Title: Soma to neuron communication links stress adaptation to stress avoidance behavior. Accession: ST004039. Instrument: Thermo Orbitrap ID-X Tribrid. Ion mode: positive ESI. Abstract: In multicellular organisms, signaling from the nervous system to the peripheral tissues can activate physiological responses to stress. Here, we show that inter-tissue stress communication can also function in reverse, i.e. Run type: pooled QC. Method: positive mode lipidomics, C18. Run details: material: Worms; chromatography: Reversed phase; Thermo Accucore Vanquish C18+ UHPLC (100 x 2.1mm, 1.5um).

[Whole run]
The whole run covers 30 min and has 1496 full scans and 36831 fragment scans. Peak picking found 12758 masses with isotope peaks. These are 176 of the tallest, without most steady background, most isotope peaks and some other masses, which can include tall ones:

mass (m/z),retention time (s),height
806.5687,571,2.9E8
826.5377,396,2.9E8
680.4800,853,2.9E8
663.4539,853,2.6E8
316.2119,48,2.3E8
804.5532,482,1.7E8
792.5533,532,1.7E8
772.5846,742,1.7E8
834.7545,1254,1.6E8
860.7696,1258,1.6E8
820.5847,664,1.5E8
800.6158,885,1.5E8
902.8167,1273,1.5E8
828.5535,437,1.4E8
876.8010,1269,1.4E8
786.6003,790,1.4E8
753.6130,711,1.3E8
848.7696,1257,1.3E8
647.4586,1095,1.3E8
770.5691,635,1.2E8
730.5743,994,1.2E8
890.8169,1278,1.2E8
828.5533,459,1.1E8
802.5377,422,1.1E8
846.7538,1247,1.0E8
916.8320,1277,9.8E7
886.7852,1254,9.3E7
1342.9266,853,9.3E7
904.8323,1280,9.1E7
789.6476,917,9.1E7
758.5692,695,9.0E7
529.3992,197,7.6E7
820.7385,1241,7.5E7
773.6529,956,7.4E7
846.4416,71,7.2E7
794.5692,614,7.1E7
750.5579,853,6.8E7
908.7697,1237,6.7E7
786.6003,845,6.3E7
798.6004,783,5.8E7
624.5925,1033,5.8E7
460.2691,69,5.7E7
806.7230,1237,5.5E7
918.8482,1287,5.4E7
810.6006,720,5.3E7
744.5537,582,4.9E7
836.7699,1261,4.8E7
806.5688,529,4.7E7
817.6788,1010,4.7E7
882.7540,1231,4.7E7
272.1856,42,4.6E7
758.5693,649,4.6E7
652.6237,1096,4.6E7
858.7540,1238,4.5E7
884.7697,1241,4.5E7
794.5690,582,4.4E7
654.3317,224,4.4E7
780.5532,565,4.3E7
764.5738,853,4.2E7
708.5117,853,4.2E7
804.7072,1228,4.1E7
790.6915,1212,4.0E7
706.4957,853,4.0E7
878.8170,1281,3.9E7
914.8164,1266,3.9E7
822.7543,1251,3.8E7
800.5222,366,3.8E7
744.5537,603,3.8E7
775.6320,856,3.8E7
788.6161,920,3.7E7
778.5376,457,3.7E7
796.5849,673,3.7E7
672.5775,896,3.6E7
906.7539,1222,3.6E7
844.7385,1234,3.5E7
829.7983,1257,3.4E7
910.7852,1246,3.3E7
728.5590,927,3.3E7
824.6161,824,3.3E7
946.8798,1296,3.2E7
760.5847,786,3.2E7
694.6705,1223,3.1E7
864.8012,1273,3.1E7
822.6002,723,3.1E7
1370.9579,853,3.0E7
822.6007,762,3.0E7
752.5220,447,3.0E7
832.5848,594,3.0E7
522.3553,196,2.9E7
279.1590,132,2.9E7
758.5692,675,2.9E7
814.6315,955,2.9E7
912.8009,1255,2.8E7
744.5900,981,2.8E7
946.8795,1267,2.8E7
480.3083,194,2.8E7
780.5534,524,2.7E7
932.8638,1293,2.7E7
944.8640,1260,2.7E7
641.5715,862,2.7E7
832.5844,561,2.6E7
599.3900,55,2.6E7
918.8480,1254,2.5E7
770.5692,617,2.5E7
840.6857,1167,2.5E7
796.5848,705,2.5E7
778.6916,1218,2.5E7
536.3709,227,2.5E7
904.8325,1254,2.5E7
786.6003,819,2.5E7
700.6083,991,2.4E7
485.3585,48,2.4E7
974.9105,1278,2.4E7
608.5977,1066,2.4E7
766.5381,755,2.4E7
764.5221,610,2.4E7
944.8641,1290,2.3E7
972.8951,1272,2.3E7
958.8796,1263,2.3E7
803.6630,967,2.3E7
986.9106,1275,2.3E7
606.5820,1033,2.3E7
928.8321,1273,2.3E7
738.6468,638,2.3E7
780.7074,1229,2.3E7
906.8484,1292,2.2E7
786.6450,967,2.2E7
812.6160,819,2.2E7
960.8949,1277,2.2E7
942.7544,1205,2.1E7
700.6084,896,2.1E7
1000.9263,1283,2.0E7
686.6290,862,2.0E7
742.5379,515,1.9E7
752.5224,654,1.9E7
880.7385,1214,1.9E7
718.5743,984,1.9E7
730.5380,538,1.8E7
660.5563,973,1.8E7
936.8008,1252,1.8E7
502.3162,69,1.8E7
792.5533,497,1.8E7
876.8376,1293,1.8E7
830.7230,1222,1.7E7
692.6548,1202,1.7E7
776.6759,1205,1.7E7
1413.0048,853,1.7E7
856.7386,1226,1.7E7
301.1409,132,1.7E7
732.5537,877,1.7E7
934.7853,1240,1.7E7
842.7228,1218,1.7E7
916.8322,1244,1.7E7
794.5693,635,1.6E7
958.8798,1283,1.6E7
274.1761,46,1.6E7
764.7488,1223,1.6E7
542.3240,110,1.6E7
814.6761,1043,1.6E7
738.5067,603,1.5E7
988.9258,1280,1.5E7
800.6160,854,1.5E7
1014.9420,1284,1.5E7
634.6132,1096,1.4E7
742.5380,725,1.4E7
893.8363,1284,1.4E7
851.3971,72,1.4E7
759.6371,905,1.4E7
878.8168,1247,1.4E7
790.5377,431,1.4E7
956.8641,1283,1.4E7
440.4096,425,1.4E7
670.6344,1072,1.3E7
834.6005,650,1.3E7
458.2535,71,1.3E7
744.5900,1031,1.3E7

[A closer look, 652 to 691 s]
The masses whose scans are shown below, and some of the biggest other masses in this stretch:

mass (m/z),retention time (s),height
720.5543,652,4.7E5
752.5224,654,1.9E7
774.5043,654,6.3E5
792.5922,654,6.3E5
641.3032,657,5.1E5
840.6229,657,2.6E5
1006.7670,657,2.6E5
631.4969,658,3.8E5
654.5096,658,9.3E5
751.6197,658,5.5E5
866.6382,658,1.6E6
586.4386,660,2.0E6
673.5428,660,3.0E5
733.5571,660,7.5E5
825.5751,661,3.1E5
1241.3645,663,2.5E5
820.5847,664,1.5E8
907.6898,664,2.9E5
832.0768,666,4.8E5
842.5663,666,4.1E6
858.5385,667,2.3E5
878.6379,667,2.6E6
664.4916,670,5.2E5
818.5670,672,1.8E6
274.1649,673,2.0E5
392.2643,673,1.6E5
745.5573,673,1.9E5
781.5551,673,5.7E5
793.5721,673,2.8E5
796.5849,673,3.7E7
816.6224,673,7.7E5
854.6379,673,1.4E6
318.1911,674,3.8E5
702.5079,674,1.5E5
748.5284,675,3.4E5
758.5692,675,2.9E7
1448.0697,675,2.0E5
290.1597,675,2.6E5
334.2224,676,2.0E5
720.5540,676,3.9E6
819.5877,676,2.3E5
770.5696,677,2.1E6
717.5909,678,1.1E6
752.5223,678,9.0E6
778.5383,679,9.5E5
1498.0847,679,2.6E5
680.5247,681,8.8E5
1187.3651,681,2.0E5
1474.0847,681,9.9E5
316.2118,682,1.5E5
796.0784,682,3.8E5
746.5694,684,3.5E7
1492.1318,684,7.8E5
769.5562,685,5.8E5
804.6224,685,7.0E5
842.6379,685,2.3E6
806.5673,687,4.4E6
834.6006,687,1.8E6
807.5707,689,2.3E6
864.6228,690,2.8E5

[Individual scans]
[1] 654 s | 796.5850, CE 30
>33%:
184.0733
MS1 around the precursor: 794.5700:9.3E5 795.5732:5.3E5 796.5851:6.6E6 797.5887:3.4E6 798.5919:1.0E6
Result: Ion formula probably C45H83NO8P+.
Assigned peaks: 184.0733 C5H15NO4P+

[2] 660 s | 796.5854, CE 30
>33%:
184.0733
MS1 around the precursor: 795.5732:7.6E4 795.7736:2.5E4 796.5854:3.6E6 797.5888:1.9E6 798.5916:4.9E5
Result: C45H83NO8P+; most likely C45H82NO8P as [M+H]+. No structure assigned. Estimated probability 1.00. Class: Glycerophospholipids.
Assigned peaks: 184.0733 C5H15NO4P+

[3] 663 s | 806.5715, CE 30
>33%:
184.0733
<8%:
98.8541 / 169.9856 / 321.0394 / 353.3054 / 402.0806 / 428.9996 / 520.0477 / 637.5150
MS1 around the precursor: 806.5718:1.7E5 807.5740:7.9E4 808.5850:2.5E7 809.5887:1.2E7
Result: phosphatidylcholine; PC 38:6; C46H80NO8P; [M+H]+.
Assigned peaks: 184.0733 C5H15NO4P+ | 353.3054 C22H41O3+ | 637.5150 C35H74O7P+

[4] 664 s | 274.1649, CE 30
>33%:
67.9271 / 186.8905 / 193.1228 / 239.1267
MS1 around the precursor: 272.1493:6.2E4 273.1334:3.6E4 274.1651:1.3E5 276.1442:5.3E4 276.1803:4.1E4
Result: Ion formula C13H24NO5+; adduct and structure open. A better scan would help confirm this.

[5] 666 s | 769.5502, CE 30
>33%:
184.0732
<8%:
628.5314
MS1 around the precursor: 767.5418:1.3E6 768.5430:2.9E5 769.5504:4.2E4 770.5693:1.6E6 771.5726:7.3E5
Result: A weak lead: PC 34:5, C42H74NO8P, [M+NH4]+. A better scan would help confirm this. Estimated probability 0.65.
Assigned peaks: 184.0732 C5H15NO4P+

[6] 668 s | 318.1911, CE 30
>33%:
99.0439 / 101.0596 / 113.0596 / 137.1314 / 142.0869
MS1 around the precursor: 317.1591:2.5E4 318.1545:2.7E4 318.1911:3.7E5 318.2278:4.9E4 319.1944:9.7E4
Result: Ion formula probably C15H28NO6+. Estimated probability 0.68.
Assigned peaks: 99.0439 C5H7O2+ | 101.0596 C5H9O2+ | 113.0596 C6H9O2+ | 137.1314 C10H17+ | 142.0869 C7H12NO2+

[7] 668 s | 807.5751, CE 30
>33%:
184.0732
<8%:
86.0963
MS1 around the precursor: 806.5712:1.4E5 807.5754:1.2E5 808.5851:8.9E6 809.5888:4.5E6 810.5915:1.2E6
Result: Probably PC 38:6, C46H80NO8P, as [M+H]+. The selected precursor is its M+1 isotope peak. Estimated probability 0.75.

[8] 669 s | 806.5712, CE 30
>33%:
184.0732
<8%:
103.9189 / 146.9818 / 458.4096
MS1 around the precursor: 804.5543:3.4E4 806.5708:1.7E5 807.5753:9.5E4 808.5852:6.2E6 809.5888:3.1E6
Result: C46H81NO8P+; most likely C46H80NO8P as [M+H]+. No structure assigned. Estimated probability 0.72. Class: Glycerophospholipids.
Assigned peaks: 184.0732 C5H15NO4P+

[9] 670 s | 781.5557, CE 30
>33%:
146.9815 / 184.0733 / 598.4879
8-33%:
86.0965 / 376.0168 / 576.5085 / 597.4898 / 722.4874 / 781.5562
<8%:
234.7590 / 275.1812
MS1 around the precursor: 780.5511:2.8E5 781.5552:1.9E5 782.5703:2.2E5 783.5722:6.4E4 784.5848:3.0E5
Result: A weak lead: PC 34:2, C42H80NO8P, [M+Na]+. The selected precursor is its M+1 isotope peak. Estimated probability 0.64.

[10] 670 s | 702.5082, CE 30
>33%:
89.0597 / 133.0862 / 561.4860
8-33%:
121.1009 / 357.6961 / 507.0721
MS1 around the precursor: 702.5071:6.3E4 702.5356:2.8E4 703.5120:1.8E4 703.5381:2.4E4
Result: [M+H]+ of PE 33:2, C38H72NO8P (rule-based lipid annotation). Only the total of carbons and double bonds is known.
Assigned peaks: 121.1009 C9H13+ | 561.4860 C36H65O4+

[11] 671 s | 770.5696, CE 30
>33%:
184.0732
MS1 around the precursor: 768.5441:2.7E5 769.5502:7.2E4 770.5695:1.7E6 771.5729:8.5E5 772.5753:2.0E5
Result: C43H81NO8P+; most likely C43H80NO8P as [M+H]+. No structure assigned. Estimated probability 0.98. Class: Glycerophospholipids.
Assigned peaks: 184.0732 C5H15NO4P+

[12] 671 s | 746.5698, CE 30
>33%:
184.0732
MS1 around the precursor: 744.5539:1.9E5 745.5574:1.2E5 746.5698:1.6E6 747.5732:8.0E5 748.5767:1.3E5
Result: Lipid PC 33:1 (C41H80NO8P, [M+H]+); chains and positions are not fixed. Estimated probability 0.96.
Assigned peaks: 184.0732 C5H15NO4P+

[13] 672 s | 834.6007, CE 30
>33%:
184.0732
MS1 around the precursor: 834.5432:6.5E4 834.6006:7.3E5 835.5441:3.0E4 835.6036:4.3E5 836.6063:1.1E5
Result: PC 40:6, C48H84NO8P, [M+H]+; phosphatidylcholine by its class-specific fragments. Sum composition; the individual chains are not resolved.
Assigned peaks: 184.0732 C5H15NO4P+

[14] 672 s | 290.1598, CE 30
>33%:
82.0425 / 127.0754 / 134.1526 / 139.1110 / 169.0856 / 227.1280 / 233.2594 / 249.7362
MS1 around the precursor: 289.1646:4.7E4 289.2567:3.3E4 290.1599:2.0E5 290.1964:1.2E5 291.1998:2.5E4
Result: Ion formula C13H24NO6+; adduct and structure open. Estimated probability 0.92.
Assigned peaks: 127.0754 C7H11O2+ | 139.1110 C9H15O+ | 169.0856 C9H13O3+ | 227.1280 C12H19O4+ loss of CH5NO2

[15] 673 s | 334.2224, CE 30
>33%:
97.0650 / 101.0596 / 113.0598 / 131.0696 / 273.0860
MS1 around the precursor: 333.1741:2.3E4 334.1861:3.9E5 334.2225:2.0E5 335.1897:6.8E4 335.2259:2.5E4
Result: Ion formula C16H32NO6+; adduct and structure open. Estimated probability 0.95.
Assigned peaks: 97.0650 C6H9O+ | 101.0596 C5H9O2+ | 113.0598 C6H9O2+ | 131.0696 C6H11O3+

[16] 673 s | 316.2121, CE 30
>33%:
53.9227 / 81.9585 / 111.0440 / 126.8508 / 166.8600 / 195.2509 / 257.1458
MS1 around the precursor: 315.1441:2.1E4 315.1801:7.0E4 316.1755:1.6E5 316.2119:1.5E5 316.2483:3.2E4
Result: Ion formula probably C16H30NO5+. Some main peaks are unassigned, so the spectrum may be mixed. The spectrum may be mixed.

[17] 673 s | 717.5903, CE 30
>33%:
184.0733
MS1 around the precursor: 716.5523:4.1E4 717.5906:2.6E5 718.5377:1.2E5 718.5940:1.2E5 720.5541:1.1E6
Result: Fragments are those of a sphingomyelin. Mass fits SM 35:1;O2, C40H81N2O6P, as [M+H]+. Only the total of carbons and double bonds is known.
Assigned peaks: 184.0733 C5H15NO4P+

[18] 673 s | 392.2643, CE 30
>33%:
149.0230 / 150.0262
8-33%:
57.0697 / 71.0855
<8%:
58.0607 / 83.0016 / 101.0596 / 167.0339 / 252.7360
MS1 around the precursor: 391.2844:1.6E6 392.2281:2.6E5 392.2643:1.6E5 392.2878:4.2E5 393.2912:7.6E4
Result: Ion formula probably C19H38NO7+. This ion alone may not settle the call. Estimated probability 0.67. The spectrum may be mixed.
Assigned peaks: 57.0697 C4H9+ | 71.0855 C5H11+ | 101.0596 C5H9O2+ | 149.0230 C8H5O3+ | 167.0339 C8H7O4+

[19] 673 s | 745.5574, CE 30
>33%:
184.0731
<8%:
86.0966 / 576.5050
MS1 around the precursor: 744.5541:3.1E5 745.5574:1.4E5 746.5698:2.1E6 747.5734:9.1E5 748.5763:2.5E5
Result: [M+H]+ of C41H78NO8P; a weak lead is CCCCCCC=CCCCCCCCC(=O)OCC(COP(=O)(O)OCCN(C)C)OC(=O)CCCCCCCCC=CCCCCCCC or something close to it. Estimated probability 0.52. Class: Glycerophospholipids. The selected precursor is its M+1 isotope peak.

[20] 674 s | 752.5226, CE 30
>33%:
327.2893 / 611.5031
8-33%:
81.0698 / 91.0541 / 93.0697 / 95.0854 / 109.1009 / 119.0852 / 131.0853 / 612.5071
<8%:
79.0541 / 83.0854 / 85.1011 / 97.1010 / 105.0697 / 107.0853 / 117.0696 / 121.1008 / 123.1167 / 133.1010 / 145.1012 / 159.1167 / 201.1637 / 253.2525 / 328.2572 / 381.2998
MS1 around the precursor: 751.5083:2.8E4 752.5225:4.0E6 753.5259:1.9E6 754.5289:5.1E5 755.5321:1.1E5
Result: phosphatidylethanolamine; PE 37:5; C42H74NO8P; [M+H]+.
Assigned peaks: 79.0541 C6H7+ | 81.0698 C6H9+ | 83.0854 C6H11+ | 85.1011 C6H13+ | 91.0541 C7H7+ | 93.0697 C7H9+ | 95.0854 C7H11+ | 97.1010 C7H13+ | 105.0697 C8H9+ | 107.0853 C8H11+ | 109.1009 C8H13+ | 117.0696 C9H9+ | 119.0852 C9H11+ | 121.1008 C9H13+ | 123.1167 C9H15+ | 131.0853 C10H11+ | 133.1010 C10H13+ | 145.1012 C11H13+ | 159.1167 C12H15+ | 201.1637 C15H21+ | 253.2525 C17H33O+ | 327.2893 C20H39O3+ | 381.2998 C23H41O4+ | 611.5031 C40H67O4+

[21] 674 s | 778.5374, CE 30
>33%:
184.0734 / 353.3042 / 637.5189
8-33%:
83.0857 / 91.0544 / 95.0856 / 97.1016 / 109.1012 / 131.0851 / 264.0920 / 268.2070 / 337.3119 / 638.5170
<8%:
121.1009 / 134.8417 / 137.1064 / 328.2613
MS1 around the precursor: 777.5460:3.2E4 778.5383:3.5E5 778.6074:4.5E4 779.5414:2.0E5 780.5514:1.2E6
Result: Ion formula C44H77NO8P+; adduct and structure open. Estimated probability 1.00. Class: Glycerophospholipids.
Assigned peaks: 83.0857 C6H11+ | 91.0544 C7H7+ | 95.0856 C7H11+ | 97.1016 C7H13+ | 109.1012 C8H13+ | 121.1009 C9H13+ | 131.0851 C10H11+ | 184.0734 C5H15NO4P+ | 353.3042 C22H41O3+ | 637.5189 C42H69O4+

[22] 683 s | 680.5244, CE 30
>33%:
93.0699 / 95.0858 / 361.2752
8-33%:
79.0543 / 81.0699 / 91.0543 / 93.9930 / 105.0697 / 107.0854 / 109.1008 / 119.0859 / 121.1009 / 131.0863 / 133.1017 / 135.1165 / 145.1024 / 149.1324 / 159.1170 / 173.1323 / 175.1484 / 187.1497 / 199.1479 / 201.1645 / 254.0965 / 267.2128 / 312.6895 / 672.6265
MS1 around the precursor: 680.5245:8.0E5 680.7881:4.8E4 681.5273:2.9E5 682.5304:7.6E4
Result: Ion formula C43H70NO5+; adduct and structure open. Estimated probability 1.00. Class: Glycerolipids.
Assigned peaks: 79.0543 C6H7+ | 81.0699 C6H9+ | 91.0543 C7H7+ | 93.0699 C7H9+ | 95.0858 C7H11+ | 105.0697 C8H9+ | 107.0854 C8H11+ | 109.1008 C8H13+ | 119.0859 C9H11+ | 121.1009 C9H13+ | 133.1017 C10H13+ | 135.1165 C10H15+ | 149.1324 C11H17+ | 159.1170 C12H15+ | 173.1323 C13H17+ | 175.1484 C13H19+ | 199.1479 C15H19+ | 254.0965 C19H12N+ | 361.2752 C26H35N+•

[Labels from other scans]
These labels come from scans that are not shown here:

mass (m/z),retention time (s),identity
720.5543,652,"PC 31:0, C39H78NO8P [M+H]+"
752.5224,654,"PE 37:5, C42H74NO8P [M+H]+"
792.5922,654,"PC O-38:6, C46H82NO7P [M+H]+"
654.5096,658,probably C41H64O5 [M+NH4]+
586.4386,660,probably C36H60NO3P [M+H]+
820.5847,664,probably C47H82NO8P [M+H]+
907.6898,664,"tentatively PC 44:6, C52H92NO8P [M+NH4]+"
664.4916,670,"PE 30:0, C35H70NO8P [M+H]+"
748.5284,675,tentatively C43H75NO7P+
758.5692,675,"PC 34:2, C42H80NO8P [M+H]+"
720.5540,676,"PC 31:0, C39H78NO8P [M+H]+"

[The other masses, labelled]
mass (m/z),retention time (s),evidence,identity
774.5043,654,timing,probably [M+Na]+ of the molecule that gives 752.5224 (PE 37:5)
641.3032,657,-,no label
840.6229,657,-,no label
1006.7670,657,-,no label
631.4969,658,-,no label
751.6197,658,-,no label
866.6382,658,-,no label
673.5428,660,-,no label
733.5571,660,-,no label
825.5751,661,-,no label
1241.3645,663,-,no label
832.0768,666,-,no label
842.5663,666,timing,probably [M+Na]+ of the molecule that gives 820.5847 (C47H82NO8P)
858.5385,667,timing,probably [M+K]+ of the molecule that gives 820.5847 (C47H82NO8P)
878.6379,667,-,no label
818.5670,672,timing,probably [M+Na]+ of the molecule that gives 796.5849 (C45H82NO8P)
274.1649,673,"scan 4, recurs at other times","probably C13H24NO5+ (perhaps background, or a peak's tail)"
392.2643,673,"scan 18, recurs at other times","tentatively C19H38NO7+ (the spectrum may be mixed) (perhaps background, or a peak's tail)"
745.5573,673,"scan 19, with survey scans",probably an isotope peak of 744.5544
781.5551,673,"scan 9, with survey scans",probably an isotope peak of 780.5514
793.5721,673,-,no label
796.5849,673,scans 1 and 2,probably C45H82NO8P [M+H]+
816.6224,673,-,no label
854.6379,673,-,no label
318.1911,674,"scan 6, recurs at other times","tentatively C15H28NO6+ (perhaps background, or a peak's tail)"
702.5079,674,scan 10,"PE 33:2, C38H72NO8P [M+H]+"
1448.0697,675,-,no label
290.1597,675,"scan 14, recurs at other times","C13H24NO6+ (perhaps background, or a peak's tail)"
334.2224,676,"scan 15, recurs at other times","C16H32NO6+ (perhaps background, or a peak's tail)"
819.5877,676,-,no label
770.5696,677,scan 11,probably C43H80NO8P [M+H]+
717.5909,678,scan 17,"SM 35:1;O2, C40H81N2O6P [M+H]+"
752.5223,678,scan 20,"PE 37:5, C42H74NO8P [M+H]+"
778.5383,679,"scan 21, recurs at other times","C44H77NO8P+ (perhaps background, or a peak's tail)"
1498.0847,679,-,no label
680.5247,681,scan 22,C43H70NO5+
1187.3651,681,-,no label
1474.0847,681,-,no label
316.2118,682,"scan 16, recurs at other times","tentatively C16H30NO5+ (the spectrum may be mixed) (perhaps background, or a peak's tail)"
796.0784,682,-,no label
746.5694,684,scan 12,"PC 33:1, C41H80NO8P [M+H]+"
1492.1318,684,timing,probably [2M+H]+ of the molecule that gives 746.5694 (PC 33:1)
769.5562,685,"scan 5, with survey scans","probably an isotope peak of 768.5516, and not the ion that its scan alone suggests"
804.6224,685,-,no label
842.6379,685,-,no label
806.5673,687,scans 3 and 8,"PC 38:6, C46H80NO8P [M+H]+"
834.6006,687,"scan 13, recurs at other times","PC 40:6, C48H84NO8P [M+H]+ (perhaps background, or a peak's tail)"
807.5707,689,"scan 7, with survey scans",probably an isotope peak of 806.5673
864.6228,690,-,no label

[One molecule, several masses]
- At 654 s, 2 masses probably come from one molecule, PE 37:5 (C42H74NO8P): 752.5224 [M+H]+ and 774.5043 [M+Na]+.
- At 664 s, 3 masses probably come from one molecule, C47H82NO8P: 820.5847 [M+H]+, 842.5663 [M+Na]+ and 858.5385 [M+K]+.
- At 673 s, 2 masses probably come from one molecule, C45H82NO8P: 796.5849 [M+H]+ and 818.5670 [M+Na]+.
- At 684 s, 2 masses probably come from one molecule, PC 33:1 (C41H80NO8P): 746.5694 [M+H]+ and 1492.1318 [2M+H]+.